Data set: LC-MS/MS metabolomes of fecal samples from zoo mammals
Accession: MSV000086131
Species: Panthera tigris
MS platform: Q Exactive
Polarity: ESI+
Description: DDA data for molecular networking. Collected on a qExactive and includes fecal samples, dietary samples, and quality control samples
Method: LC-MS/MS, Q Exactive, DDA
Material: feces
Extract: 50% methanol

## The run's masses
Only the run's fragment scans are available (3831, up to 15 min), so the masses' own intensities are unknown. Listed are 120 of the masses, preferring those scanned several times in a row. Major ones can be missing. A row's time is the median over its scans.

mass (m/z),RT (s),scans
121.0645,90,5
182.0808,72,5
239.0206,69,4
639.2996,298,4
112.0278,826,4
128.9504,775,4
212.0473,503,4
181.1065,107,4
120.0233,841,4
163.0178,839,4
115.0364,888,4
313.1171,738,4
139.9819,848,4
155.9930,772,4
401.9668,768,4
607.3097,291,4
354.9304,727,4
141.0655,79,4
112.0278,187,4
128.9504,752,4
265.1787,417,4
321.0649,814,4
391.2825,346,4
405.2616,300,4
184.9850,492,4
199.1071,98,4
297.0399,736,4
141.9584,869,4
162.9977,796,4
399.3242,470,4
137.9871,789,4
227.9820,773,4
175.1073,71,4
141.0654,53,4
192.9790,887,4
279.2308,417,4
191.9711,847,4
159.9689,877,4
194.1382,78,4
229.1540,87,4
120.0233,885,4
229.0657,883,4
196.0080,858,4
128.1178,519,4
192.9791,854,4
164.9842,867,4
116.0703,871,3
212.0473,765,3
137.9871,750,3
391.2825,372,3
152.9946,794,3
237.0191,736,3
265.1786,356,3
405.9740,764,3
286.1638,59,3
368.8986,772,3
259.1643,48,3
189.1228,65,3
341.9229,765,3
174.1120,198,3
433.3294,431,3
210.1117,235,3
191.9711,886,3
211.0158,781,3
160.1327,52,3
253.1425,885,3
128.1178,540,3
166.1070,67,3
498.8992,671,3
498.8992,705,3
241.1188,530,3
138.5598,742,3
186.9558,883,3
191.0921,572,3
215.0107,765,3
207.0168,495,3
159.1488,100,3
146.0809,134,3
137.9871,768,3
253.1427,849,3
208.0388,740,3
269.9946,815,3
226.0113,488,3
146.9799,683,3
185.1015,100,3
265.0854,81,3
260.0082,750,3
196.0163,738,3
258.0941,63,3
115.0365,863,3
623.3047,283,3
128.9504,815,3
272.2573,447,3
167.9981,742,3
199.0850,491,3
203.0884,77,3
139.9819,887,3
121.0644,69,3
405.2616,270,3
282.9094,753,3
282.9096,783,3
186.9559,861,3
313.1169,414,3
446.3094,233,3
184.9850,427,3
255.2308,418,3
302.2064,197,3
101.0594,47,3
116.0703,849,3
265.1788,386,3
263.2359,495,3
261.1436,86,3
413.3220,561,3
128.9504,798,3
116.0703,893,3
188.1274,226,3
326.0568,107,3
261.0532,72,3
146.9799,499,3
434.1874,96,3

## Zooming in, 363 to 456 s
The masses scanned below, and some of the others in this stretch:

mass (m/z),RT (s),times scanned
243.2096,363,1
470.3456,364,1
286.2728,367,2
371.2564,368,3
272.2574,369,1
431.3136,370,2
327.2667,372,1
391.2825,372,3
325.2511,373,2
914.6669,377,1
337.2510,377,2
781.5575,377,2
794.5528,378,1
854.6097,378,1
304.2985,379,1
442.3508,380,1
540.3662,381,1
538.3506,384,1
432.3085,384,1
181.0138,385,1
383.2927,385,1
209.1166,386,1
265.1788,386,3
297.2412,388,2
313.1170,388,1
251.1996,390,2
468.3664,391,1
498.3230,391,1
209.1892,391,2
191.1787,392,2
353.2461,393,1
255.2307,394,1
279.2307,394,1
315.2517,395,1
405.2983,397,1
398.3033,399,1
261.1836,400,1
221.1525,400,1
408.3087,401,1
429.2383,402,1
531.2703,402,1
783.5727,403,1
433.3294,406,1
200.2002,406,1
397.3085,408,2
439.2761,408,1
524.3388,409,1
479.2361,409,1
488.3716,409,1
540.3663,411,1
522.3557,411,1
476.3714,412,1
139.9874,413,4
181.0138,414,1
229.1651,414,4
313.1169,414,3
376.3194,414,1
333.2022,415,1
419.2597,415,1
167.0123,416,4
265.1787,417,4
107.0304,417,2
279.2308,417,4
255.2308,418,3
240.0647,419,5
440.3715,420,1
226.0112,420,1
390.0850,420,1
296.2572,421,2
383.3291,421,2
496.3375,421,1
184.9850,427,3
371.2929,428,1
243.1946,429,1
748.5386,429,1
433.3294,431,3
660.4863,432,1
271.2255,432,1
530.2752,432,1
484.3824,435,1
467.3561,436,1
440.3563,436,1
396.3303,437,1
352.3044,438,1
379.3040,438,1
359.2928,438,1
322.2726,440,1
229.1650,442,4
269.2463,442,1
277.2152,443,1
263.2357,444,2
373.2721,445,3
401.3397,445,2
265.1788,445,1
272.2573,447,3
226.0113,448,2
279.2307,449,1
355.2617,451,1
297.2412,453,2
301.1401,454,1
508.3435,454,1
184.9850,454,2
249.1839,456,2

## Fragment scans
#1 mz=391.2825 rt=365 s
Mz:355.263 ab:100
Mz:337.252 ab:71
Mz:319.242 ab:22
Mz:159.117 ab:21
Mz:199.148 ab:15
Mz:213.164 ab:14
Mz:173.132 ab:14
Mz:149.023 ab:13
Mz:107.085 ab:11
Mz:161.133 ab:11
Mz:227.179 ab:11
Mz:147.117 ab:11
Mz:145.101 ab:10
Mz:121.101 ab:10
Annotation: Assigned ions: 355.263 C24H35O2+, 337.252 C24H33O+, 319.242 C24H31+, 159.117 C12H15+. Likely formula C24H38O4 ([M+H]+, ion C24H39O4+).
Structure candidates for C24H38O4 [M+H]+, most likely first: CC(CCC(=O)O)C1CCC2C3CC(=O)C4CC(O)CCC4(C)C3CCC12C: 0.09 | 3beta,7beta-Dihydroxychol-5-en-24-oic Acid, CC(CCC(=O)O)C1CCC2C3C(O)C=C4CC(O)CCC4(C)C3CCC12C: 0.05 | something else: 0.86

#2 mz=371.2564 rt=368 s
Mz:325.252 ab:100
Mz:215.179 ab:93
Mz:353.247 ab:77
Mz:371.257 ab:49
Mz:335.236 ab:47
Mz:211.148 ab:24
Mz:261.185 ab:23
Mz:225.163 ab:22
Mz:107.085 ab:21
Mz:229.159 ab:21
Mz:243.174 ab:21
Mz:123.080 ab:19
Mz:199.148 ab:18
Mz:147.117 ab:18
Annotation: Composition C24H35O3+; not identified further.

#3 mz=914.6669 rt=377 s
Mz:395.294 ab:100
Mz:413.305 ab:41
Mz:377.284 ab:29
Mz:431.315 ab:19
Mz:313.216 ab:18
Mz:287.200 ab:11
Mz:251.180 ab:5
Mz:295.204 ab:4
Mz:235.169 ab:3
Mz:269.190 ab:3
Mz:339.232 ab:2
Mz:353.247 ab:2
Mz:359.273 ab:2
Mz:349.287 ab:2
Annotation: Likely formula C27H44O5 ([2M+NH4]+, ion C54H92NO10+). Another ion of the same compound would help confirm this.

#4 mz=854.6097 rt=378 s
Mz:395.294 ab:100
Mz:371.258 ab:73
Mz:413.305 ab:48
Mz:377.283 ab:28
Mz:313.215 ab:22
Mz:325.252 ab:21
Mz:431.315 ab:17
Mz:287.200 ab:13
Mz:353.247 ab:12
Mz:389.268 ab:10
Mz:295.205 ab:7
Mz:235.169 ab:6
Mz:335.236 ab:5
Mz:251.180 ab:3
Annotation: Ion formula probably C51H84NO9+. Another ion of the same compound would help confirm this.

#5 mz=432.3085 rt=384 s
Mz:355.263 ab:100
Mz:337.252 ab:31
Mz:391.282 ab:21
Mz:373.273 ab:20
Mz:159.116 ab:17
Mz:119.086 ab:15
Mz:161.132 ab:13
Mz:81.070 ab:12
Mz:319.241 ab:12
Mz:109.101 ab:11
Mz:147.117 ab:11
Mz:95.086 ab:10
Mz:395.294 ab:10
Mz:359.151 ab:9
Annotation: Assigned product ions: 373.273 C24H37O3+, 355.263 C24H35O2+, 337.252 C24H33O+, 161.132 C12H17+, 159.116 C12H15+, 119.086 C9H11+. Ion formula probably C26H42NO4+.

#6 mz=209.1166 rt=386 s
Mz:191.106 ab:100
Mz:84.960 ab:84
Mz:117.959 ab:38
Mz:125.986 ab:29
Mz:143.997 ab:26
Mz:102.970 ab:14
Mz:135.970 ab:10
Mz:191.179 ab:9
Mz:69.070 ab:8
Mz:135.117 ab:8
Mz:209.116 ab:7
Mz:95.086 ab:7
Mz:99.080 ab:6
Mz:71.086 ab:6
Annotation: Assigned ions: 191.106 C12H15O2+, 69.070 C5H9+. Ion formula probably C12H17O3+. Much of the strong signal is not assigned to this ion.

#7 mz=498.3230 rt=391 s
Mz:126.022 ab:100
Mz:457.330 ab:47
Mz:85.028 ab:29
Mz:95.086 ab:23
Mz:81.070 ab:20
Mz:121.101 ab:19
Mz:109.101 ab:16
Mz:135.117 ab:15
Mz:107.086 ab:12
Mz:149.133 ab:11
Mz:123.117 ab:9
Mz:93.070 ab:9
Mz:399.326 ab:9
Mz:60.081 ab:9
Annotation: Fragment formulas: 126.022 C2H8NO3S+, 85.028 C4H5O2+. Likely formula C27H47NO5S ([M+H]+, ion C27H48NO5S+).
Structure candidates for C27H47NO5S [M+H]+, most likely first: CC(CC(C)C1CCC2C3CCC4CC(O)CCC4(C)C3CCC12C)C(=O)NCCS(=O)(=O)O: 0.09 | COC1CCC2(C)C(CCC3C2CCC2(C)C(C(C)CCC(=O)NCCS(=O)(=O)O)CCC32)C1 (in silico): 0.04 | CC(CCCC(=O)NCCS(=O)(=O)O)C1CCC2C3CCC4CC(O)CCC4(C)C3CCC12C (in silico): 0.04 | something else: 0.83

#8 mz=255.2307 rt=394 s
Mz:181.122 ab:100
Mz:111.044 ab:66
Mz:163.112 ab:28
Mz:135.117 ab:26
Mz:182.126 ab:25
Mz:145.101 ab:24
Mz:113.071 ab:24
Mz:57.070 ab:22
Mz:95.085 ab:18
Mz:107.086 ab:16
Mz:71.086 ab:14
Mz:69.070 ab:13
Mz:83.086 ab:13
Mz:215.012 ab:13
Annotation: Peaks explained: 135.117 C10H15+, 107.086 C8H11+, 95.085 C7H11+, 57.070 C4H9+. Composition C16H31O2+; not identified further.

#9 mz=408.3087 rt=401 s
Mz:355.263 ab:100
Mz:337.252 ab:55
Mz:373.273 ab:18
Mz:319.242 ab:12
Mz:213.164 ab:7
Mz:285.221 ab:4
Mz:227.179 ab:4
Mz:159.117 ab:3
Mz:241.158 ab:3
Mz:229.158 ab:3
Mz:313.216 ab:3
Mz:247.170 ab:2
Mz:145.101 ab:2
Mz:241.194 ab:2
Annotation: Fragments: 373.273 C24H37O3+, 355.263 C24H35O2+, 337.252 C24H33O+. Likely formula C24H38O4 ([M+NH4]+, ion C24H42NO4+).
Structure candidates for C24H38O4 [M+NH4]+, most likely first: 12alpha-hydroxy-3-oxo-5beta-cholan-24-oate, CC(CCC(=O)O)C1CCC2C3CCC4CC(=O)CCC4(C)C3CC(O)C12C: 0.28 | 7alpha-hydroxy-3-oxo-5beta-cholan-24-oate, CC(CCC(=O)O)C1CCC2C3C(O)CC4CC(=O)CCC4(C)C3CCC12C: 0.21 | CC(CCC(=O)O)C1CCC2C3CC(=O)C4CC(O)CCC4(C)C3CCC12C: 0.03 | something else: 0.48

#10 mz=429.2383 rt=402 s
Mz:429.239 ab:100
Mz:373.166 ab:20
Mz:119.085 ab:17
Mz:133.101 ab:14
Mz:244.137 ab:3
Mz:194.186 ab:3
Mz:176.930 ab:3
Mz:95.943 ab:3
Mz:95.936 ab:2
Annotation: Appears at about the same time as scan 9, and the two masses fit one molecule, C24H38O4, as [M+NH4]+ there and [M+K]+ here. So this ion is probably C24H38KO4+.

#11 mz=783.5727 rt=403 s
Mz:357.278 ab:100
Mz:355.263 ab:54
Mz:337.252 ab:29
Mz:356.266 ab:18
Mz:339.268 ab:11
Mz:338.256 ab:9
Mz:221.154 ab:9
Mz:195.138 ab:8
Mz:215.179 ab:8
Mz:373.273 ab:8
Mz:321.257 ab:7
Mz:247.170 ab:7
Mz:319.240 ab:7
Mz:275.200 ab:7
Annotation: Peaks explained: 357.278 C24H37O2+, 355.263 C24H35O2+, 337.252 C24H33O+. Ion formula probably C48H79O8+.
Structure candidates for C48H78O8 [M+H]+, most likely first: CC(CCC(=O)O)C1CCC2C3C(O)CC4CC(OC(=O)CCC(C)C5CCC6C7C(O)CC8CC(O)CCC8(C)C7CC(O)C56C)CCC4(C)C3CCC12C: 0.08 | CC(CCC(=O)OC1CCC2(C)C(C1)CC(O)C1C2CC(O)C2(C)C(C(C)CCC(=O)O)CCC12)C1CCC2C3CCC4CC(O)CCC4(C)C3CC(O)C12C: 0.03 | something else: 0.89

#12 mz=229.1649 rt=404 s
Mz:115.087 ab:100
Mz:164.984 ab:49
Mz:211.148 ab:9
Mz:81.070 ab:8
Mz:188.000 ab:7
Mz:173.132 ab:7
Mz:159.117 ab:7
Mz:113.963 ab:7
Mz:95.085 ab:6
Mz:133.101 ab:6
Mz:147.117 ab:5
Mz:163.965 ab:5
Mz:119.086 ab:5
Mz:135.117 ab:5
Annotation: Composition C10H21N4O2+; not identified further. This scan alone may not settle the call.

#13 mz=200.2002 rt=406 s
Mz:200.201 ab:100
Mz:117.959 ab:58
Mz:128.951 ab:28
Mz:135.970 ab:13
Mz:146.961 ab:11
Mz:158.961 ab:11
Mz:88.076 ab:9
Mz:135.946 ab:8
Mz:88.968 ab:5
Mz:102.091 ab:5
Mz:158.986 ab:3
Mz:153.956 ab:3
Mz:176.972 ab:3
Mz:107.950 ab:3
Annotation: Fragments: 102.091 C5H12NO+, 88.076 C4H10NO+. Composition C12H26NO+; not identified further. Much of the strong signal is not assigned to this ion.

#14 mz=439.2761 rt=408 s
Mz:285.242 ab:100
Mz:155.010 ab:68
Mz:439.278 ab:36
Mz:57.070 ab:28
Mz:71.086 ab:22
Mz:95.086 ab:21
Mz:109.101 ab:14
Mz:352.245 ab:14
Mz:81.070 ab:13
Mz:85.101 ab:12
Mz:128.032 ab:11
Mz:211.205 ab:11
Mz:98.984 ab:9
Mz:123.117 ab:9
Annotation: Likely formula C21H40N2O6 ([M+Na]+, ion C21H40N2NaO6+). This scan alone may not settle the call.
Structure candidates for C21H40N2O6 [M+Na]+, most likely first: CCCCCCCCCCCCCC(O)CC(=O)NCC(=O)NC(CO)C(=O)O (in silico): 0.06 | CC(C)CCCCCCCCCCC(O)CC(=O)NCC(=O)NC(CO)C(=O)O (in silico): 0.05 | something else: 0.89

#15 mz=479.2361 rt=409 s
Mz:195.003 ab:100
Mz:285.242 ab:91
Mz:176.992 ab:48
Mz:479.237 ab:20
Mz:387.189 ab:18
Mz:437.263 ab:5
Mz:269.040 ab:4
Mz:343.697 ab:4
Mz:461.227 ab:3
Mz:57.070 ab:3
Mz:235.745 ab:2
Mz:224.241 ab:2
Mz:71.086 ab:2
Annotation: Peaks explained: 285.242 C17H33O3+, 269.040 C6H15NaO8P+, 195.003 C3H9NaO6P+, 176.992 C3H7NaO5P+. Likely the lipid LPG 14:0 (C20H41O9P, [M+Na]+).

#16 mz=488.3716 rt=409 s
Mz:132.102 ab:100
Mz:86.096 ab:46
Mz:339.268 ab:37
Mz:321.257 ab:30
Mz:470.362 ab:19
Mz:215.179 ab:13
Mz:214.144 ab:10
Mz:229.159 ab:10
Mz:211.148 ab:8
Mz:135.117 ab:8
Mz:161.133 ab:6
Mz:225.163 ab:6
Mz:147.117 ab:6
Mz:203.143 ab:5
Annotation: Fragment formulas: 470.362 C30H48NO3+, 339.268 C24H35O+, 215.179 C16H23+, 214.144 C11H20NO3+, 132.102 C6H14NO2+, 86.096 C5H12N+. [M+H-H2O]+ of C30H51NO5; a weak lead is leucinodeoxycholic acid, CC(C)CC(NC(=O)CCC(C)C1CCC2C3CCC4CC(O)CCC4(C)C3CC(O)C12C)C(=O)O or something close to it.

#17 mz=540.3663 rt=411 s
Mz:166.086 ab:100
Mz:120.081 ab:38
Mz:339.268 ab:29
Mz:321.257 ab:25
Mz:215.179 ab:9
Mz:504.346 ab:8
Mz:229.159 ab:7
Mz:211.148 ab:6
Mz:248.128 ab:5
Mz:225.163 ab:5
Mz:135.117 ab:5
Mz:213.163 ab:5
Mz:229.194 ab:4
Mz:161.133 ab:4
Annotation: Characteristic ions: 120.081 phenylalanine immonium. [M+H]+, C33H49NO5, CC(CCC(=O)NC(Cc1ccccc1)C(=O)O)C1CCC2C3CCC4CC(O)CCC4(C)C3CC(O)C12C, Phe-DCA [level 2] Ambiguous: Phe-HDCA (CC(CCC(=O)NC(Cc1ccccc1)C(=O)O)C1CCC2C3CC(O)C4CC(O)CCC4(C)C3CCC12C) fits too.

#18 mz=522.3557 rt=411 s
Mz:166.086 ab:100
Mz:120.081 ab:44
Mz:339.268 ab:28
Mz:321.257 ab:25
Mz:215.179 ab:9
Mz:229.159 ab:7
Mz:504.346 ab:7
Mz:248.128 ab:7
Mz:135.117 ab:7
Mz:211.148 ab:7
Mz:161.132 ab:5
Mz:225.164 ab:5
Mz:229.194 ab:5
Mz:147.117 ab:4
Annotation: Elutes with scan 17, and the two masses fit one molecule, C33H49NO5, as [M+H]+ there and [M+H-H2O]+ here. So this ion is probably C33H48NO4+.
Structure candidates, most likely first: Phe-DCA, CC(CCC(=O)NC(Cc1ccccc1)C(=O)O)C1CCC2C3CCC4CC(O)CCC4(C)C3CC(O)C12C as [M+H-H2O]+: 0.10 | CC(CCC(=O)NC(Cc1ccccc1)C(=O)O)C1CCC2C3CC=C4CC(O)CCC4(C)C3CCC12C as [M+H]+: 0.09 | Phenylalanine conjugated chenodeoxycholic acid, CC(CCC(=O)NC(Cc1ccccc1)C(=O)O)C1CCC2C3C(O)CC4CC(O)CCC4(C)C3CCC12C as [M+H-H2O]+: 0.05 | something else: 0.76

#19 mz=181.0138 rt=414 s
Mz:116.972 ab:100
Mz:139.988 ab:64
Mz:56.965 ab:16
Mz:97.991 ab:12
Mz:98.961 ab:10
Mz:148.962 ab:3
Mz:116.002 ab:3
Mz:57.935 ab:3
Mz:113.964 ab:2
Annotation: Reads as inorganic or metal-containing ion.

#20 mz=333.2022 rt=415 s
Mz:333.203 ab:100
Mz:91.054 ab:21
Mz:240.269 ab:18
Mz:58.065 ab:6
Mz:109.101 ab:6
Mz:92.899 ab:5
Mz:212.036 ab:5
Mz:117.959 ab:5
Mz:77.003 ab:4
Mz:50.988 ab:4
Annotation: Ion formula probably C18H30NaO4+. This scan alone may not settle the call.

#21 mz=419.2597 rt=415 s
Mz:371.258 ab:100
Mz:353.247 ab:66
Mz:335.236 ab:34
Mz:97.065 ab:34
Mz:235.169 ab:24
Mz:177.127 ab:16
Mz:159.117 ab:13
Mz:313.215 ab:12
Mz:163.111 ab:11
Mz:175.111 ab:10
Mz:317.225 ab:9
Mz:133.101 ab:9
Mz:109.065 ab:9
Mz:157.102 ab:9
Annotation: Ranked ion formulas (unconfirmed): C25H39O3S+, score 0.89. Under C25H39O3S+: peaks explained: 371.258 C24H35O3+, 353.247 C24H33O2+. Losses from the precursor: CH4S to 371.258.

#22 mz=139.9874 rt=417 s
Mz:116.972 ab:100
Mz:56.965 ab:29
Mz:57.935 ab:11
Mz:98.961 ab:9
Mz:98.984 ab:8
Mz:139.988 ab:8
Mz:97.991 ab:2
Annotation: Reads as inorganic or metal-containing ion.

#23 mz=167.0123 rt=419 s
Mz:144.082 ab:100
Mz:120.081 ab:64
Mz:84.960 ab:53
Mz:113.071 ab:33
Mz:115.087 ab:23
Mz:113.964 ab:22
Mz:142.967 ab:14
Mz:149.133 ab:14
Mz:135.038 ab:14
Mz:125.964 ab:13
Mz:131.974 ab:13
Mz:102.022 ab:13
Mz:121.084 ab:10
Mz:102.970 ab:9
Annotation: Reads as inorganic or metal-containing ion. This scan alone may not settle the call.

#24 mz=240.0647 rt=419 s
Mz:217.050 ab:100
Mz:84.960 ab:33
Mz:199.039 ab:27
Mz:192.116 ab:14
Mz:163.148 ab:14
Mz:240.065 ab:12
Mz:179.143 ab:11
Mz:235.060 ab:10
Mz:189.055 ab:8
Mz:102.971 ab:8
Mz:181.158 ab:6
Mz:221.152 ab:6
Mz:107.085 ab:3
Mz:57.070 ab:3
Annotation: Likely calcium adduct ion: CaC8H14N3O3+.

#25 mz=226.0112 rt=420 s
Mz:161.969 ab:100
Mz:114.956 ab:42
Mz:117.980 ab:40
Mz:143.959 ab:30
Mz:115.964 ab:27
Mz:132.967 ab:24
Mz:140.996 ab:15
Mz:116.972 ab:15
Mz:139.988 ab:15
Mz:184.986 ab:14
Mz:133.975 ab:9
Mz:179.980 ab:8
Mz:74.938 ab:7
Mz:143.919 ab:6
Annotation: Reads as inorganic or metal-containing ion.

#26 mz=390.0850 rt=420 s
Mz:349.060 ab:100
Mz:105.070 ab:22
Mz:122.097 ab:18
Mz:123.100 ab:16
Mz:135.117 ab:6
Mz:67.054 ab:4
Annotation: Fragments with one fitting formula: 135.117 C10H15+, 122.097 C8H12N+, 105.070 C8H9+.

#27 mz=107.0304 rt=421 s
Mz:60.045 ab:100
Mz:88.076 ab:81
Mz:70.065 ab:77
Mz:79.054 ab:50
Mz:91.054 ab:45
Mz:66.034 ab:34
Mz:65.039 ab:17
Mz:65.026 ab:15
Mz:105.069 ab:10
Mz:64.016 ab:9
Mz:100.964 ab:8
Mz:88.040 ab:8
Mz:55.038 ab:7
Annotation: Unknown.

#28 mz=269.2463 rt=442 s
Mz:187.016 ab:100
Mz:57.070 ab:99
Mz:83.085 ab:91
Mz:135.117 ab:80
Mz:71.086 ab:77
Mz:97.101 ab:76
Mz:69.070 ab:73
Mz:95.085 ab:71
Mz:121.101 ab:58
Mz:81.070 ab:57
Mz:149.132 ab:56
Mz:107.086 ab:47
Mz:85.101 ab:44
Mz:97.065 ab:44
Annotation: Assigned product ions: 135.117 C10H15+, 83.085 C6H11+, 71.086 C5H11+, 57.070 C4H9+. Composition C17H33O2+; not identified further. Likely class: Fatty Acyls.
Structure candidates for C17H34O3 [M+H-H2O]+, most likely first: methyl 7-hydroxyhexadecanoate, CCCCCCCCCC(O)CCCCCC(=O)OC: 0.07 | methyl 10-hydroxyhexadecanoate, CCCCCCC(O)CCCCCCCCC(=O)OC: 0.07 | methyl 8-hydroxyhexadecanoate, CCCCCCCCC(O)CCCCCCC(=O)OC: 0.06 | methyl 6-hydroxyhexadecanoate, CCCCCCCCCCC(O)CCCCC(=O)OC: 0.05 | methyl 9-hydroxyhexadecanoate, CCCCCCCC(O)CCCCCCCC(=O)OC: 0.03 | something else: 0.72

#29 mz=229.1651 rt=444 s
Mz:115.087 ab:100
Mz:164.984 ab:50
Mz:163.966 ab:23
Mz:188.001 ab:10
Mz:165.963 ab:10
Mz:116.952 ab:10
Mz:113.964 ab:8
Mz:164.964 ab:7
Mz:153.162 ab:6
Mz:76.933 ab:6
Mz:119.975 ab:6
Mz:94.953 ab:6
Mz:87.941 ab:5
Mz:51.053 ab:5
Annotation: Composition C10H21N4O2+; not identified further.

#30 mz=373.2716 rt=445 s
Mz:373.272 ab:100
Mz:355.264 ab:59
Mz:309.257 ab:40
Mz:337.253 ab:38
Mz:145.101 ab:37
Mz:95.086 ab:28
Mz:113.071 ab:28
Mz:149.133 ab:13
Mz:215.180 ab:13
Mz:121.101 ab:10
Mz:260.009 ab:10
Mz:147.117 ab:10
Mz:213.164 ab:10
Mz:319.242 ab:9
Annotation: Assigned ions: 355.264 C24H35O2+, 337.253 C24H33O+, 309.257 C23H33+. Composition C24H37O3+; not identified further. Likely class: Steroids and steroid derivatives.

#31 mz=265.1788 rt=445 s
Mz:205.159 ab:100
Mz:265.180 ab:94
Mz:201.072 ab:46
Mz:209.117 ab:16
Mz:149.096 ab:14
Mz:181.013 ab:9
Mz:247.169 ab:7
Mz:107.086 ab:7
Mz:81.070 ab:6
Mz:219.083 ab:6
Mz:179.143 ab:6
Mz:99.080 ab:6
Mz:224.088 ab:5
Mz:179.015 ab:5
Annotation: Composition C16H25O3+; not identified further.

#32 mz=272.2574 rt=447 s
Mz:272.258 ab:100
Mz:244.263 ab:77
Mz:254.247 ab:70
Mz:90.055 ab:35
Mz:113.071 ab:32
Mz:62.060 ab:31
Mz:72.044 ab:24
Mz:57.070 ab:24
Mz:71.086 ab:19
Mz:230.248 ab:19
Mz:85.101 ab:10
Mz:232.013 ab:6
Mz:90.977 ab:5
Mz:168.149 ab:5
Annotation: Assigned product ions: 254.247 C16H32NO+, 244.263 C15H34NO+, 90.055 C3H8NO2+. Likely formula C16H33NO2 ([M+H]+, ion C16H34NO2+).

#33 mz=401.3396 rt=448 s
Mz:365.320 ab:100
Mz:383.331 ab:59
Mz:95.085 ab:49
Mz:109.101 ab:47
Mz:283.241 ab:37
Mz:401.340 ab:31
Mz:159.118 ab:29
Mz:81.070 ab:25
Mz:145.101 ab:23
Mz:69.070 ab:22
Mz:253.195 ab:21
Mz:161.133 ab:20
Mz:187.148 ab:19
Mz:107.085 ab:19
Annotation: Composition C27H45O2+; not identified further.

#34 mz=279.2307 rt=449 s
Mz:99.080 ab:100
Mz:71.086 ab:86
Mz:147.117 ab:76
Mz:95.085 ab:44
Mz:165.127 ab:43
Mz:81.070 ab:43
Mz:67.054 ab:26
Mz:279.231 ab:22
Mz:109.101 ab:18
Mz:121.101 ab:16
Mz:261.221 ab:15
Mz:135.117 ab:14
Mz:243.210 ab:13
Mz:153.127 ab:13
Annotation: Fragments: 99.080 C6H11O+, 71.086 C5H11+. Composition C18H31O2+; not identified further.

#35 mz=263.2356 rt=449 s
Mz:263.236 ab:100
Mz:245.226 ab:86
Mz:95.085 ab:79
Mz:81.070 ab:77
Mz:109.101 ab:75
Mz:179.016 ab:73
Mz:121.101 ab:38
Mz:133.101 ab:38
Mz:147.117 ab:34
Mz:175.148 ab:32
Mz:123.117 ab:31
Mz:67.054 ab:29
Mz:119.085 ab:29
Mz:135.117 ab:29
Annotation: Fragment formulas: 245.226 C18H29+, 109.101 C8H13+, 95.085 C7H11+, 81.070 C6H9+. Composition C18H31O+; not identified further.

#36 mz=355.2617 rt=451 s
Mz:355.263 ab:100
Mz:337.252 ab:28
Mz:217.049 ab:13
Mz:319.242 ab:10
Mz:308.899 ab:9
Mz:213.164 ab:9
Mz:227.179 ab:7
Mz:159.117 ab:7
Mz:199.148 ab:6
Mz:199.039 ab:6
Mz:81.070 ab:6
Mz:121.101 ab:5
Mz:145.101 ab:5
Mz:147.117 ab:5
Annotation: Fragments: 337.252 C24H33O+, 319.242 C24H31+, 227.179 C17H23+, 213.164 C16H21+. Composition C24H35O2+; not identified further.

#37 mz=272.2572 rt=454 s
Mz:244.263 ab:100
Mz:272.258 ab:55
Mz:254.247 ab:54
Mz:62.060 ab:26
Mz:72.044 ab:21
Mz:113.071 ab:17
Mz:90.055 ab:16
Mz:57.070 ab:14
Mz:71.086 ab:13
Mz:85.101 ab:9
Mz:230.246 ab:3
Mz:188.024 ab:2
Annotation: Assigned ions: 254.247 C16H32NO+, 244.263 C15H34NO+, 90.055 C3H8NO2+, 72.044 C3H6NO+, 62.060 C2H8NO+, 57.070 C4H9+. Likely formula C16H33NO2 ([M+H]+, ion C16H34NO2+).

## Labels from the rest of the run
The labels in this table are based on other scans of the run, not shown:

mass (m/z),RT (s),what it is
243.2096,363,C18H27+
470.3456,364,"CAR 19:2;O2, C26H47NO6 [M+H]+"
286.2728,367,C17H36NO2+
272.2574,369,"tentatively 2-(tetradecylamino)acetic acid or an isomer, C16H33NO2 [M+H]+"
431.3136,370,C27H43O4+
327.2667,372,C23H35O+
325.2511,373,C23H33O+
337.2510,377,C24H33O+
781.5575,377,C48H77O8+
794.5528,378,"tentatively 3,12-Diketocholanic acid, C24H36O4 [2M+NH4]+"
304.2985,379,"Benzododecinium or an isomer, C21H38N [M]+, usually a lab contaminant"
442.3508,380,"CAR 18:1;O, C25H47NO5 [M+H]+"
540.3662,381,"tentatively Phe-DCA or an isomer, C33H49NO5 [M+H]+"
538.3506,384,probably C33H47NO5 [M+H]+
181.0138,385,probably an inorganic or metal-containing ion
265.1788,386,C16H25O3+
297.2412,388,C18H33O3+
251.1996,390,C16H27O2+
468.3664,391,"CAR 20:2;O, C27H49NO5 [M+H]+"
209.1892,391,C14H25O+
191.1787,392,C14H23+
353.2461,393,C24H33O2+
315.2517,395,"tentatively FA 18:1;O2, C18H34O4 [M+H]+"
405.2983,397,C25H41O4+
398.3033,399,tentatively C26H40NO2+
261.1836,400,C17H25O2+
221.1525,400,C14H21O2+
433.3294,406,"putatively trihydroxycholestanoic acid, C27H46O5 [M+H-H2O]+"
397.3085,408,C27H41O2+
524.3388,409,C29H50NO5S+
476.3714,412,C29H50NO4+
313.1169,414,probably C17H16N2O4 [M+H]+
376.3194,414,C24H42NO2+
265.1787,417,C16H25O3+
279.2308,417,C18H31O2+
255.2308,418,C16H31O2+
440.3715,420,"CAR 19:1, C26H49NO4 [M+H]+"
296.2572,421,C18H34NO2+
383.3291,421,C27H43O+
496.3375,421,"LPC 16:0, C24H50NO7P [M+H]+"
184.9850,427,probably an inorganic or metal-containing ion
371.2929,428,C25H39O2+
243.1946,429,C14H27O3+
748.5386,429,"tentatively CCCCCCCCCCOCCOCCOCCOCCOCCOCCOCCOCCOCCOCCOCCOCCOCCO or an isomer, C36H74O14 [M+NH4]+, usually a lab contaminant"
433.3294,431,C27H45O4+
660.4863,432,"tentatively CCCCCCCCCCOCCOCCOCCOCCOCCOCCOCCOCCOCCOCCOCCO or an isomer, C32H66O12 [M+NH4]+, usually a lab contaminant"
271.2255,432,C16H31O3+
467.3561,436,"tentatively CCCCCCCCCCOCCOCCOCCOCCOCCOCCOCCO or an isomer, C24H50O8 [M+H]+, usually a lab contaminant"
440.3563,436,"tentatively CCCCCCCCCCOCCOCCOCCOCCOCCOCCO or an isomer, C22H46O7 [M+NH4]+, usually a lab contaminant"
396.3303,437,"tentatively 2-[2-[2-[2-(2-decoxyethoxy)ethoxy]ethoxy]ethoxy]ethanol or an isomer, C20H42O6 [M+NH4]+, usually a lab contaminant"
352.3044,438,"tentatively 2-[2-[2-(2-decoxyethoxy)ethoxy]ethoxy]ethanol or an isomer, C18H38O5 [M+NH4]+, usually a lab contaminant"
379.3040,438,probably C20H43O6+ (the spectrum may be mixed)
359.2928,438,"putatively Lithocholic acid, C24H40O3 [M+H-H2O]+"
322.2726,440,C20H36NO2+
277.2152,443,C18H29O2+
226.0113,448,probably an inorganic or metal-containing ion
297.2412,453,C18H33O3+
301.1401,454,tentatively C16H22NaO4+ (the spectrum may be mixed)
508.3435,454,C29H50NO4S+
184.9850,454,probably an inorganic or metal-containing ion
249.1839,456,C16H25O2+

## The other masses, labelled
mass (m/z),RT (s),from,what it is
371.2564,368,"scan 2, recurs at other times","C24H35O3+ (perhaps background, or a peak's tail)"
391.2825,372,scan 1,probably C24H38O4 [M+H]+
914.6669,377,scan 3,probably C27H44O5 [2M+NH4]+
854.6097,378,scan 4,tentatively C51H84NO9+
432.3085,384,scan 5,tentatively C26H42NO4+
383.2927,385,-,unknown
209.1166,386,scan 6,tentatively C12H17O3+ (the spectrum may be mixed)
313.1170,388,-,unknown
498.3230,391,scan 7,probably C27H47NO5S [M+H]+
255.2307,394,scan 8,probably C16H31O2+
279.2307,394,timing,probably [M+H-2H2O]+ of the molecule that gives 315.2517 (tentatively FA 18:1;O2)
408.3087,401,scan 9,probably C24H38O4 [M+NH4]+
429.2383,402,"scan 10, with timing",probably [M+K]+ of the molecule that gives 408.3087 (C24H38O4)
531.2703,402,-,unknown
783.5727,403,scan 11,tentatively C48H79O8+
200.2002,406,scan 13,probably C12H26NO+ (the spectrum may be mixed)
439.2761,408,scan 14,probably C21H40N2O6 [M+Na]+
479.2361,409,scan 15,"likely LPG 14:0, C20H41O9P [M+Na]+"
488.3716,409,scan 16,"tentatively leucinodeoxycholic acid or an isomer, C30H51NO5 [M+H-H2O]+"
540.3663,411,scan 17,"putatively Phe-DCA or an isomer, C33H49NO5 [M+H]+"
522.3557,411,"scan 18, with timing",probably [M+H-H2O]+ of the molecule that gives 540.3663 (putatively Phe-DCA or an isomer)
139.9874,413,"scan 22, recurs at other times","probably an inorganic or metal-containing ion (perhaps background, or a peak's tail)"
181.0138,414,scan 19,probably an inorganic or metal-containing ion
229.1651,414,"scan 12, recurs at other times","probably C10H21N4O2+ (perhaps background, or a peak's tail)"
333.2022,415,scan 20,tentatively C18H30NaO4+
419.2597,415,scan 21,unknown
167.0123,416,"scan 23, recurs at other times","probably an inorganic or metal-containing ion (perhaps background, or a peak's tail)"
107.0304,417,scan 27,unknown
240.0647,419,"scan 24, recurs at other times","probably a calcium adduct ion (perhaps background, or a peak's tail)"
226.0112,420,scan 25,probably an inorganic or metal-containing ion
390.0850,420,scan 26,unknown
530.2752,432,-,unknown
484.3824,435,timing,"probably [M+NH4]+ of the molecule that gives 467.3561 (tentatively CCCCCCCCCCOCCOCCOCCOCCOCCOCCOCCO or an isomer), usually a lab contaminant"
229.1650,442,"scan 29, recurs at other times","C10H21N4O2+ (perhaps background, or a peak's tail)"
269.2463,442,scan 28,C17H33O2+
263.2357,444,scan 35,C18H31O+
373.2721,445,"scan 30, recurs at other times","C24H37O3+ (perhaps background, or a peak's tail)"
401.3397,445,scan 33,C27H45O2+
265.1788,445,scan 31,C16H25O3+
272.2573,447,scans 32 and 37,probably C16H33NO2 [M+H]+
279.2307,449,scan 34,C18H31O2+
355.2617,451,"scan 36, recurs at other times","C24H35O2+ (perhaps background, or a peak's tail)"

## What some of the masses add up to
- At 395 s, 2 masses probably come from one molecule, tentatively FA 18:1;O2 (C18H34O4): 315.2517 [M+H]+ and 279.2307 [M+H-2H2O]+.
- At 401 s, 2 masses probably come from one molecule, C24H38O4: 408.3087 [M+NH4]+ and 429.2383 [M+K]+.
- At 411 s, 2 masses probably come from one molecule, putatively Phe-DCA or an isomer (C33H49NO5): 540.3663 [M+H]+ and 522.3557 [M+H-H2O]+.
- At 436 s, 2 masses probably come from one molecule, tentatively CCCCCCCCCCOCCOCCOCCOCCOCCOCCOCCO or an isomer (C24H50O8), usually a lab contaminant: 467.3561 [M+H]+ and 484.3824 [M+NH4]+.